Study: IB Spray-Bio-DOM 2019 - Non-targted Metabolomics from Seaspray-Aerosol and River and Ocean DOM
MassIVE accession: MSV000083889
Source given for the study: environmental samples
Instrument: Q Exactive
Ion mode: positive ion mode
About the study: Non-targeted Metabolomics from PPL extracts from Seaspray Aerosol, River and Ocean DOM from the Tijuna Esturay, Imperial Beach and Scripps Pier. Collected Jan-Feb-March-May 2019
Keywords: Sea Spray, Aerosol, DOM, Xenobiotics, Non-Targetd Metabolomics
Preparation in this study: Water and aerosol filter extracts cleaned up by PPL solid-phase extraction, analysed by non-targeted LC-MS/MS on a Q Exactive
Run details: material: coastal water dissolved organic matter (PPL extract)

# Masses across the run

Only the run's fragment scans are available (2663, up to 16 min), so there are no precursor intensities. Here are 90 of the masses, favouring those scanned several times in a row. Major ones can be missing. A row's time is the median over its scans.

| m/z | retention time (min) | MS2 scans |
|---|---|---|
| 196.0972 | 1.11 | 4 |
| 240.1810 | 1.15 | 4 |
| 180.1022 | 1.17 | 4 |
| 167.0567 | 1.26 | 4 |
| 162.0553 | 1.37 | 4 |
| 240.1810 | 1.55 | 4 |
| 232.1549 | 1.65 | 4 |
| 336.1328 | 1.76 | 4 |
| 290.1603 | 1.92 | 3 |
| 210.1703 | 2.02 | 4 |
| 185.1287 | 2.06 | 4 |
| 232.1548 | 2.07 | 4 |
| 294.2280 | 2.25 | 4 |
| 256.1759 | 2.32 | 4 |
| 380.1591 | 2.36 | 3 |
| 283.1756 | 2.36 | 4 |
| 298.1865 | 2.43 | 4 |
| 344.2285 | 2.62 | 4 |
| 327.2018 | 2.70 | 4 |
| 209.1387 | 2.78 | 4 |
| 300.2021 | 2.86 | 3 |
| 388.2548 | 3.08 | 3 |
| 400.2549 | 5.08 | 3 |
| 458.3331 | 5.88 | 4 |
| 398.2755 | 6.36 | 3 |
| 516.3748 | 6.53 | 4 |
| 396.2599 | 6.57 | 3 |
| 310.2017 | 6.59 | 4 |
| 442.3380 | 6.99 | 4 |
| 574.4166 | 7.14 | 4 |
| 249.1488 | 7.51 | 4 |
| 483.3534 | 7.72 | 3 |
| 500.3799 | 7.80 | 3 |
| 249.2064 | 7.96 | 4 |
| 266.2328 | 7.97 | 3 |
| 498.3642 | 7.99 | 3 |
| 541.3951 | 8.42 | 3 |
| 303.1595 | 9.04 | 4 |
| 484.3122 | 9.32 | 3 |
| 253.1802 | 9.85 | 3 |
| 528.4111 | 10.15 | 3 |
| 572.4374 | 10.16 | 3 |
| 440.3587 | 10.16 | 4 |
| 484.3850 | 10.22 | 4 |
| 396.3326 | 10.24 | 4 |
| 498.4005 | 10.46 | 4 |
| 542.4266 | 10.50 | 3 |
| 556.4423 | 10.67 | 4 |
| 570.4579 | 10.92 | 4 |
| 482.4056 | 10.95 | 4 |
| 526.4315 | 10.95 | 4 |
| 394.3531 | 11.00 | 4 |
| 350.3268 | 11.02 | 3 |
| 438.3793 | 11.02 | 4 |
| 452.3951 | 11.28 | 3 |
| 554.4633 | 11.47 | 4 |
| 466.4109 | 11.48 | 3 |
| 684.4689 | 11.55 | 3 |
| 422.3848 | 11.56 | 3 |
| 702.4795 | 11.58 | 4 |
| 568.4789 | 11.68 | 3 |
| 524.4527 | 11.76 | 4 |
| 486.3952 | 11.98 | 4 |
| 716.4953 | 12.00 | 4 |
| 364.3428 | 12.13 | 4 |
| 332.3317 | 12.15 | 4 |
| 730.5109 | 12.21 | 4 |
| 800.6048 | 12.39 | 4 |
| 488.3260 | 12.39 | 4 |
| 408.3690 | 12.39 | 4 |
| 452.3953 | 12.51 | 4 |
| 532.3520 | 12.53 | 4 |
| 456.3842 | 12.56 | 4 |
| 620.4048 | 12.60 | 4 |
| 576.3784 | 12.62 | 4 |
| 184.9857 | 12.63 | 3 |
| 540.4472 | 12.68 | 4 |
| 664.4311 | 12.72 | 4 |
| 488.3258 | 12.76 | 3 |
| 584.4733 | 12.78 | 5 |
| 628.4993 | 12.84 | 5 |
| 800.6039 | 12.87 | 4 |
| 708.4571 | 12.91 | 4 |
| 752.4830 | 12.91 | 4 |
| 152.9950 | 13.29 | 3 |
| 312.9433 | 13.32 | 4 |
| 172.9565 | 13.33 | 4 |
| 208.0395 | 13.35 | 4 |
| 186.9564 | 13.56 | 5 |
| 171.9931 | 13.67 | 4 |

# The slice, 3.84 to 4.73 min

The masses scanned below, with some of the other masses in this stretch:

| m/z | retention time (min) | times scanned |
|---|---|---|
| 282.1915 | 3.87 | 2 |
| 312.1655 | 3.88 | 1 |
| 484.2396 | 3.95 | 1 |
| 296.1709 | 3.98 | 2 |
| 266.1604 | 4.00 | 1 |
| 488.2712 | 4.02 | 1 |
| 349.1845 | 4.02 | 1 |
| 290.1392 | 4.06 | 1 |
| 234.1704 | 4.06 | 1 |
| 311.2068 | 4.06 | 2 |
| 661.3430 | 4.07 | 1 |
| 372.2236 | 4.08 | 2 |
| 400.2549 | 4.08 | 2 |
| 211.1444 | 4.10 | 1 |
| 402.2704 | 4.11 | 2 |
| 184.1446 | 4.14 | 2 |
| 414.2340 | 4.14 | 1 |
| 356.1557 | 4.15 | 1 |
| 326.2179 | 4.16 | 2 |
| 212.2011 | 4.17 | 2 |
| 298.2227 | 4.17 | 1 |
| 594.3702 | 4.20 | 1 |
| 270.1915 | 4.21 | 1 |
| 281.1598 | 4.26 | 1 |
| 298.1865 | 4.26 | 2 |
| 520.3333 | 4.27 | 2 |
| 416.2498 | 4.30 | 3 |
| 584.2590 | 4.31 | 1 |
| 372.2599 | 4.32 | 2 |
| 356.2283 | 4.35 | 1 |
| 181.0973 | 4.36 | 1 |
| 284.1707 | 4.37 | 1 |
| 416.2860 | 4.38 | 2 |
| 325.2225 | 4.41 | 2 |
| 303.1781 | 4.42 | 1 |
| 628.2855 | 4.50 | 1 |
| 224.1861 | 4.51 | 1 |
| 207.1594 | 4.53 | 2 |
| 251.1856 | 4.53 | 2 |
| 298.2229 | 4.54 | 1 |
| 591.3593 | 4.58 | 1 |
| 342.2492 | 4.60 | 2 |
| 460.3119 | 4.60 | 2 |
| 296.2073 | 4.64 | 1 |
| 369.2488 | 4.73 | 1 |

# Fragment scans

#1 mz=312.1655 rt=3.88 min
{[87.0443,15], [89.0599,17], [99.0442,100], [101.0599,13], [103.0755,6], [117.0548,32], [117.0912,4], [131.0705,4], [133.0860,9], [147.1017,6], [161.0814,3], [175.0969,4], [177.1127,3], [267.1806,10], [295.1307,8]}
Likely formula C12H22O8 ([M+NH4]+, ion C12H26NO8+).
Structure candidates for C12H22O8 [M+NH4]+, most likely first:
0.27 O=C(O)CCOCCOCCOCCOCCC(=O)O
0.73 none of these
Annotated peaks:
87.0443 C4H7O2+
89.0599 C4H9O2+
99.0442 C5H7O2+
101.0599 C5H9O2+
103.0755 C5H11O2+
117.0548 C5H9O3+ (loss of C7H17NO5)
147.1017 C7H15O3+ (loss of C5H11NO5)

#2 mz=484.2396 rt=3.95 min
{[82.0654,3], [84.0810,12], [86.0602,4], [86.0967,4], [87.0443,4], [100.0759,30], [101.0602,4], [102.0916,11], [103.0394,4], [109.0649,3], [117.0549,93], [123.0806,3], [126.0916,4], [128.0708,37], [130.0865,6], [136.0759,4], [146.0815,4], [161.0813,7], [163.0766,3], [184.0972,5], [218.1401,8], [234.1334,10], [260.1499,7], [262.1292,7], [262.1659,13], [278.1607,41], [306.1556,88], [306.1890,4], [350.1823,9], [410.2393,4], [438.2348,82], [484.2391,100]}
Composition C20H38NO12+; not identified further. Likely class: Carboxylic acids and derivatives.
Annotated peaks:
84.0810 C5H10N+
86.0602 C4H8NO+
86.0967 C5H12N+
87.0443 C4H7O2+
100.0759 C5H10NO+
102.0916 C5H12NO+
103.0394 C4H7O3+
117.0549 C5H9O3+
126.0916 C7H12NO+
128.0708 C6H10NO2+
130.0865 C6H12NO2+
136.0759 C8H10NO+
146.0815 C6H12NO3+
161.0813 C7H13O4+
184.0972 C9H14NO3+
234.1334 C10H20NO5+
260.1499 C12H22NO5+
262.1292 C11H20NO6+
262.1659 C12H24NO5+
278.1607 C12H24NO6+
306.1556 C13H24NO7+ (loss of C7H14O5)
350.1823 C15H28NO8+ (loss of C5H10O4)
410.2393 C18H36NO9+ (loss of C2H2O3)
438.2348 C19H36NO10+ (loss of CH2O2)
484.2391 precursor

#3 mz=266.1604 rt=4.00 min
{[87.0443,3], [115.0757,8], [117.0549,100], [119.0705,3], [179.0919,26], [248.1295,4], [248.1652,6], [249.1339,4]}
Composition C11H24NO6+; not identified further.
Annotated peaks:
115.0757 C6H11O2+ (loss of C5H13NO4)
117.0549 C5H9O3+ (loss of C6H15NO3)
179.0919 C7H15O5+ (loss of C4H9NO)
249.1339 C11H21O6+ (loss of NH3)

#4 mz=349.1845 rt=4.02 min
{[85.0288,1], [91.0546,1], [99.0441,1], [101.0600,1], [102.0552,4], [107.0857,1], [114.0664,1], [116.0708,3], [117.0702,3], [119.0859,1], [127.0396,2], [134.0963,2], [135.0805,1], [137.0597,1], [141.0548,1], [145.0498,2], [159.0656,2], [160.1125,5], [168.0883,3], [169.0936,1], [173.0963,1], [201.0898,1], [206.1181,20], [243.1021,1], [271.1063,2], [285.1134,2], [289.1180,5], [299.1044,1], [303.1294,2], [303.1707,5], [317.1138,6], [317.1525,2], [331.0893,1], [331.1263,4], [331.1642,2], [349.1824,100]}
Tentative composition C14H30NaO8+. Another ion of the same compound would help confirm this.

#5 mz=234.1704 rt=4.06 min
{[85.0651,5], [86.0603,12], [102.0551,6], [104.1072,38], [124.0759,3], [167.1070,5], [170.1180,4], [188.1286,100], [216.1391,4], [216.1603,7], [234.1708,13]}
Composition C11H24NO4+; not identified further.
Annotated peaks:
85.0651 C5H9O+ (loss of C6H15NO3)
86.0603 C4H8NO+ (loss of C7H16O3)
102.0551 C4H8NO2+ (loss of C7H16O2)
104.1072 C5H14NO+ (loss of C6H10O3)
167.1070 C10H15O2+
170.1180 C9H16NO2+
188.1286 C9H18NO3+ (loss of C2H6O)
216.1603 C11H22NO3+ (loss of H2O)
234.1708 precursor

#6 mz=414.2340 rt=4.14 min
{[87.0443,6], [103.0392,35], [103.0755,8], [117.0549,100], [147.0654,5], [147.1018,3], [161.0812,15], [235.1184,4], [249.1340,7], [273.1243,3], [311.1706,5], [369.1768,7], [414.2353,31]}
Likely formula C17H32O10 ([M+NH4]+, ion C17H36NO10+).
Structure candidates for C17H32O10 [M+NH4]+, most likely first:
0.19 COC(=O)CCOCCOCCOCCOCCOCCOCC(=O)OC
0.09 COC(=O)CCOCCOCCOCCOCCOCCOCCC(=O)O
0.08 CCOC(=O)COCCOCCOCCOCCOCCOCC(=O)OC (in silico)
0.64 none of these
Annotated peaks:
87.0443 C4H7O2+
103.0392 C4H7O3+
103.0755 C5H11O2+
117.0549 C5H9O3+
147.0654 C6H11O4+
161.0812 C7H13O4+
249.1340 C11H21O6+ (loss of C6H15NO4)
311.1706 C13H27O8+ (loss of C4H9NO2)
369.1768 C15H29O10+ (loss of C2H7N)
414.2353 precursor

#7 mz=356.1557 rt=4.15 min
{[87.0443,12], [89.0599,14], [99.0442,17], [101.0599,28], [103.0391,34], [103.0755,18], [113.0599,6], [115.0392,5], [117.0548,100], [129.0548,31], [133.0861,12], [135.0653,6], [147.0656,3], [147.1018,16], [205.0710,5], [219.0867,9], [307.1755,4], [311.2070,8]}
Likely formula C13H22O10 ([M+NH4]+, ion C13H26NO10+).
Annotated peaks:
87.0443 C4H7O2+
89.0599 C4H9O2+
99.0442 C5H7O2+
101.0599 C5H9O2+
103.0391 C4H7O3+
103.0755 C5H11O2+
113.0599 C6H9O2+
115.0392 C5H7O3+
117.0548 C5H9O3+
129.0548 C6H9O3+
135.0653 C5H11O4+
147.1018 C7H15O3+
205.0710 C8H13O6+ (loss of C5H13NO4)
219.0867 C9H15O6+ (loss of C4H11NO4)

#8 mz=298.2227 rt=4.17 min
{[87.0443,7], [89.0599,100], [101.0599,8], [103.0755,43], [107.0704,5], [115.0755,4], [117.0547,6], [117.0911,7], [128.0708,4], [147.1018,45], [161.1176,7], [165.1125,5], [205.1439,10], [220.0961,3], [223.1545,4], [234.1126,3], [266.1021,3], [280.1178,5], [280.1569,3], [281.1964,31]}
Likely formula C13H28O6 ([M+NH4]+, ion C13H32NO6+).
Structure candidates for C13H28O6 [M+NH4]+, most likely first:
0.09 OCCCOCCCOCCCOCCOCCO (in silico)
0.03 OCCCOCC(COCCCO)COCCCO
0.03 COCCOCCCOCCOCCOCCOC (in silico)
0.03 OCCCOCCCOCCOCCOCCCO (in silico)
0.82 none of these
Annotated peaks:
87.0443 C4H7O2+
89.0599 C4H9O2+
101.0599 C5H9O2+
103.0755 C5H11O2+
107.0704 C4H11O3+ (loss of C9H21NO3)
117.0547 C5H9O3+
117.0911 C6H13O2+
147.1018 C7H15O3+
161.1176 C8H17O3+
165.1125 C7H17O4+ (loss of C6H15NO2)
205.1439 C10H21O4+
281.1964 C13H29O6+ (loss of NH3)

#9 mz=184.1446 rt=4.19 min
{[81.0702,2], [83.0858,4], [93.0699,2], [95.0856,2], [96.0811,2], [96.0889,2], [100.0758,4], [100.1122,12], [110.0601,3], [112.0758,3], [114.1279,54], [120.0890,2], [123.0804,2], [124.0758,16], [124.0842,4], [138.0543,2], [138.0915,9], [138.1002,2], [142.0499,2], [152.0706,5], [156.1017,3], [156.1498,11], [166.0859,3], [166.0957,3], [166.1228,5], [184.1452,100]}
Likely formula C9H17N3O ([M+H]+, ion C9H18N3O+).
Structure candidates for C9H17N3O [M+H]+, most likely first:
0.14 2-amino-4-hexyl-1,4-dihydroimidazol-5-one, CCCCCCC1N=C(N)NC1=O
0.09 CCCCCC1C(=O)N=C(N)N1C (in silico)
0.77 none of these
Annotated peaks:
83.0858 C6H11+ (loss of C3H7N3O)
100.0758 C5H10NO+ (loss of C4H8N2)
100.1122 C6H14N+ (loss of C3H4N2O)
110.0601 C6H8NO+ (loss of C3H10N2)
112.0758 C6H10NO+ (loss of C3H8N2)
114.1279 C7H16N+ (loss of C2H2N2O)
124.0758 C7H10NO+ (loss of C2H8N2)
138.0915 C8H12NO+ (loss of CH6N2)
156.1498 C8H18N3+ (loss of CO)
184.1452 precursor

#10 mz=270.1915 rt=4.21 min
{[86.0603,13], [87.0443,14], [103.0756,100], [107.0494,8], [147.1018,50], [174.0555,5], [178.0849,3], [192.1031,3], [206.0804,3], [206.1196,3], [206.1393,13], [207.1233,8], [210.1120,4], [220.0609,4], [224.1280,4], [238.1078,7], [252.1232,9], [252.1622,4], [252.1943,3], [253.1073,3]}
Likely formula C11H24O6 ([M+NH4]+, ion C11H28NO6+). Likely class: Organooxygen compounds.
Structure candidates for C11H24O6 [M+NH4]+, most likely first:
0.33 1,1-dimethoxy-2-[2-[2-(2-methoxyethoxy)ethoxy]ethoxy]ethane, COCCOCCOCCOCC(OC)OC
0.31 2,5,8,11,14-Pentaoxahexadecan-16-ol, COCCOCCOCCOCCOCCO
0.36 none of these
Annotated peaks:
87.0443 C4H7O2+
103.0756 C5H11O2+
107.0494 C7H7O+
147.1018 C7H15O3+
206.1393 C9H20NO4+
207.1233 C9H19O5+

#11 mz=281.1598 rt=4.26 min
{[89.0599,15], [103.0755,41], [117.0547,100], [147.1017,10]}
Likely formula C12H24O7 ([M+H]+, ion C12H25O7+).
Structure candidates for C12H24O7 [M+H]+, most likely first:
0.47 COCCOCCOCCOCCOCC(=O)OC
0.04 COCCOCCOCCOCCOC(=O)COC
0.49 none of these
Annotated peaks:
89.0599 C4H9O2+ (loss of C8H16O5)
103.0755 C5H11O2+ (loss of C7H14O5)
117.0547 C5H9O3+ (loss of C7H16O4)
147.1017 C7H15O3+ (loss of C5H10O4)

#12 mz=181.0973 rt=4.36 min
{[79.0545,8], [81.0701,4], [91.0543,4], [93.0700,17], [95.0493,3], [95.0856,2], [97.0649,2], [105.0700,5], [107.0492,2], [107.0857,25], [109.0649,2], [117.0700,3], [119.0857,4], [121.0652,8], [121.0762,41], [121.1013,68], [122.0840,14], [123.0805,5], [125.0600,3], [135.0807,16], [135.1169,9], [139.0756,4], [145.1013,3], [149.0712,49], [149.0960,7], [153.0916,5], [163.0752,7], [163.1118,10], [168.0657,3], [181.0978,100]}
Composition C9H13N2O2+; not identified further.
Annotated peaks:
79.0545 C6H7+ (loss of C3H6N2O2)
81.0701 C6H9+ (loss of C3H4N2O2)
91.0543 C7H7+ (loss of C2H6N2O2)
93.0700 C7H9+ (loss of C2H4N2O2)
95.0493 C6H7O+ (loss of C3H6N2O)
105.0700 C8H9+ (loss of CH4N2O2)
107.0857 C8H11+ (loss of CH2N2O2)
121.0652 C8H9O+ (loss of CH4N2O)
121.0762 C7H9N2+ (loss of C2H4O2)
122.0840 C7H10N2+•
123.0805 C8H11O+ (loss of CH2N2O)
125.0600 C7H9O2+ (loss of C2H4N2)
139.0756 C8H11O2+ (loss of CH2N2)
149.0712 C8H9N2O+ (loss of CH4O)
181.0978 precursor

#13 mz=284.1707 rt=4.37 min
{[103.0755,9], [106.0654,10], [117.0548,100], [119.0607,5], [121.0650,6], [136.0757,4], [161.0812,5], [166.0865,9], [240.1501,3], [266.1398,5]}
Likely formula C11H22O7 ([M+NH4]+, ion C11H26NO7+).
Annotated peaks:
103.0755 C5H11O2+ (loss of C6H15NO5)
117.0548 C5H9O3+
121.0650 C8H9O+
166.0865 C9H12NO2+

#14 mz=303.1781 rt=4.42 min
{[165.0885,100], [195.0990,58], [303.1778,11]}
Composition C11H23N6O4+; not identified further.
Annotated peaks:
165.0885 C6H9N6+
303.1778 precursor

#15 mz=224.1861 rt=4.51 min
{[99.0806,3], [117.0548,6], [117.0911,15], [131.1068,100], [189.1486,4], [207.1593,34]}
Likely formula C10H22O4 ([M+NH4]+, ion C10H26NO4+). Likely class: Organooxygen compounds.
Structure candidates for C10H22O4 [M+NH4]+, most likely first:
0.08 COCC(C)OCC(C)OCC(C)O
0.07 3-[3-(3-methoxypropoxy)propoxy]propan-1-ol, COCCCOCCCOCCCO
0.07 1-[1-(2-methoxypropoxy)propan-2-yloxy]propan-2-ol, COC(C)COCC(C)OCC(C)O
0.03 1-[2-(2-methoxypropoxy)propoxy]propan-2-ol, COC(C)COC(C)COCC(C)O
0.75 none of these
Annotated peaks:
117.0548 C5H9O3+
117.0911 C6H13O2+
131.1068 C7H15O2+
189.1486 C10H21O3+ (loss of H2O + NH3)
207.1593 C10H23O4+ (loss of NH3)

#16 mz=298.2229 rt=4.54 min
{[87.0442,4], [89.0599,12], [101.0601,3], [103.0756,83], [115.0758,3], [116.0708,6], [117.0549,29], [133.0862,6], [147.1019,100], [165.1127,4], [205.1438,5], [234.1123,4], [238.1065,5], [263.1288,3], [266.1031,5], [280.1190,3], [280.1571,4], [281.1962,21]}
Likely formula C13H28O6 ([M+NH4]+, ion C13H32NO6+).
Annotated peaks:
87.0442 C4H7O2+
89.0599 C4H9O2+
103.0756 C5H11O2+
117.0549 C5H9O3+
147.1019 C7H15O3+
205.1438 C10H21O4+
281.1962 C13H29O6+ (loss of NH3)

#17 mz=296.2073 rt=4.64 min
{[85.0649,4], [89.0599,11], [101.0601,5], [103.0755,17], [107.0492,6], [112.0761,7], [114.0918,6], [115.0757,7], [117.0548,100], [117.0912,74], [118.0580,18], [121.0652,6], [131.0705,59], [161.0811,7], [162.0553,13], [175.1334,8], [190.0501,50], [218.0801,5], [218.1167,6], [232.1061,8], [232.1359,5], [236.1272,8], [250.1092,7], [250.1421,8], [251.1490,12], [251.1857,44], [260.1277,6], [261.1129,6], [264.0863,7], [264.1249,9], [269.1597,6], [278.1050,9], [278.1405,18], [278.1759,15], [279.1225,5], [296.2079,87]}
Likely formula C13H26O6 ([M+NH4]+, ion C13H30NO6+).
Annotated peaks:
85.0649 C5H9O+
89.0599 C4H9O2+
101.0601 C5H9O2+
103.0755 C5H11O2+ (loss of C8H19NO4)
107.0492 C7H7O+
115.0757 C6H11O2+
117.0548 C5H9O3+
117.0912 C6H13O2+ (loss of C7H17NO4)
121.0652 C8H9O+
131.0705 C6H11O3+
161.0811 C7H13O4+
175.1334 C9H19O3+ (loss of C4H11NO3)
251.1490 C11H23O6+ (loss of C2H7N)
251.1857 C12H27O5+ (loss of CH3NO)
296.2079 precursor

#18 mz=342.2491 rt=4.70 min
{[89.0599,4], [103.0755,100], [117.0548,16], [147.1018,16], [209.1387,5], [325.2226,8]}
Likely formula C15H32O7 ([M+NH4]+, ion C15H36NO7+).
Structure candidates for C15H32O7 [M+NH4]+, most likely first:
0.13 CCOCCOCCOCCOCCOCCOCCOC
0.04 COCCOCCOCCOCCOCCCOCCCO (in silico)
0.04 COCCOCCCOCCOCCOCCOCCOC (in silico)
0.03 COCCOCCOCCOCCOCC(C)OCC(C)O (in silico)
0.76 none of these
Annotated peaks:
89.0599 C4H9O2+
103.0755 C5H11O2+
117.0548 C5H9O3+
147.1018 C7H15O3+
209.1387 C9H21O5+ (loss of C6H15NO2)
325.2226 C15H33O7+ (loss of NH3)

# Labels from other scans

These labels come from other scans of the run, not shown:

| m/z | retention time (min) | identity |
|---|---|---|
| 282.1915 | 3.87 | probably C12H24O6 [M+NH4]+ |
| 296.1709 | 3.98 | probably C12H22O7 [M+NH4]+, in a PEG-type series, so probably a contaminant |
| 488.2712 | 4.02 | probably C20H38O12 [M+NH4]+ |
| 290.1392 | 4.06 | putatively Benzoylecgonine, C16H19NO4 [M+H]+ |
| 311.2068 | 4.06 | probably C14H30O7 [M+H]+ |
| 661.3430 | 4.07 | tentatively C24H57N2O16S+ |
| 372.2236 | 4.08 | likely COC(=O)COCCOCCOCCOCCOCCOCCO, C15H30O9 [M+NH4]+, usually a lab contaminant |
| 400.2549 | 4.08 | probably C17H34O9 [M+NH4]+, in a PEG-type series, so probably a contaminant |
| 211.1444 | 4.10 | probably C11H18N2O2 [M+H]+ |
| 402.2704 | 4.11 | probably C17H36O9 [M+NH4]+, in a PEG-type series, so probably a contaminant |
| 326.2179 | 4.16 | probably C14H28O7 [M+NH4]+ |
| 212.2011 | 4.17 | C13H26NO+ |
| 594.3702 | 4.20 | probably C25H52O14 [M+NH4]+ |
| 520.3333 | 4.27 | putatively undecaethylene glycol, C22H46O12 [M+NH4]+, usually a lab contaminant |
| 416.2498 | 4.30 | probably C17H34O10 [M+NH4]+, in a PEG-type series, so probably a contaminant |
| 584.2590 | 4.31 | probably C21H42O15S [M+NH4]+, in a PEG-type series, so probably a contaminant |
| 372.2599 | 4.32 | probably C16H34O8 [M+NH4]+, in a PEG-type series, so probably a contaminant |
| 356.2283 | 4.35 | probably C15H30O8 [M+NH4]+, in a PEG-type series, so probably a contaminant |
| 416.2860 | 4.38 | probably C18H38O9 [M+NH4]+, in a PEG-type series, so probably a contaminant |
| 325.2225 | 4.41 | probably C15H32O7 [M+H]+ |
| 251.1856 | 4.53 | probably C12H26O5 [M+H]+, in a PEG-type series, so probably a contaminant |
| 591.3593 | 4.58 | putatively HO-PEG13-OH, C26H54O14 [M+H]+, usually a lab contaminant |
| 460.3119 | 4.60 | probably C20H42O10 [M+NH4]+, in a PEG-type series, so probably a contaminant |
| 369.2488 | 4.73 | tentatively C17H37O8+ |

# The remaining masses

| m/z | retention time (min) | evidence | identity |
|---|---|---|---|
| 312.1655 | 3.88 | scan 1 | probably C12H22O8 [M+NH4]+ |
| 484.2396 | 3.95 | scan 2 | C20H38NO12+ |
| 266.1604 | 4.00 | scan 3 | C11H24NO6+ |
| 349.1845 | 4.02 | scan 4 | tentatively C14H30NaO8+ |
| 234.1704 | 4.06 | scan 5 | C11H24NO4+ |
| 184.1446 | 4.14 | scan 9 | probably C9H17N3O [M+H]+ |
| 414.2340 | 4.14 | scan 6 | probably C17H32O10 [M+NH4]+, in a PEG-type series, so probably a contaminant |
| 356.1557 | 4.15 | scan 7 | probably C13H22O10 [M+NH4]+ |
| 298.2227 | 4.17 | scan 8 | probably C13H28O6 [M+NH4]+, in a PEG-type series, so probably a contaminant |
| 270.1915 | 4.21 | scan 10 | probably C11H24O6 [M+NH4]+ |
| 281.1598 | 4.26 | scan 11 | probably C12H24O7 [M+H]+ |
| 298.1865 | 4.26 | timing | probably [M+NH4]+ of the molecule that gives 281.1598 (C12H24O7) |
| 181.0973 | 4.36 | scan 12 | C9H13N2O2+ |
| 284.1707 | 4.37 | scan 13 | probably C11H22O7 [M+NH4]+ |
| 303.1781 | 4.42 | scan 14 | C11H23N6O4+ |
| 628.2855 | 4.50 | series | likely an ethoxylated polymer, one of a series 44.026 Da apart in neutral mass |
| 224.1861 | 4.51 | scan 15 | probably C10H22O4 [M+NH4]+ |
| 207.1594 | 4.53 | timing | probably [M+H]+ of the molecule that gives 224.1861 (C10H22O4) |
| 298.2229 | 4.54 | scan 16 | probably C13H28O6 [M+NH4]+, in a PEG-type series, so probably a contaminant |
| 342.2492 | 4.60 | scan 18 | probably C15H32O7 [M+NH4]+, in a PEG-type series, so probably a contaminant |
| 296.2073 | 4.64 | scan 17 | probably C13H26O6 [M+NH4]+ |

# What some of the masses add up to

- At 4.26 min, 2 masses probably come from one molecule, C12H24O7: 281.1598 [M+H]+ and 298.1865 [M+NH4]+.
- At 4.51 min, 2 masses probably come from one molecule, C10H22O4: 224.1861 [M+NH4]+ and 207.1594 [M+H]+.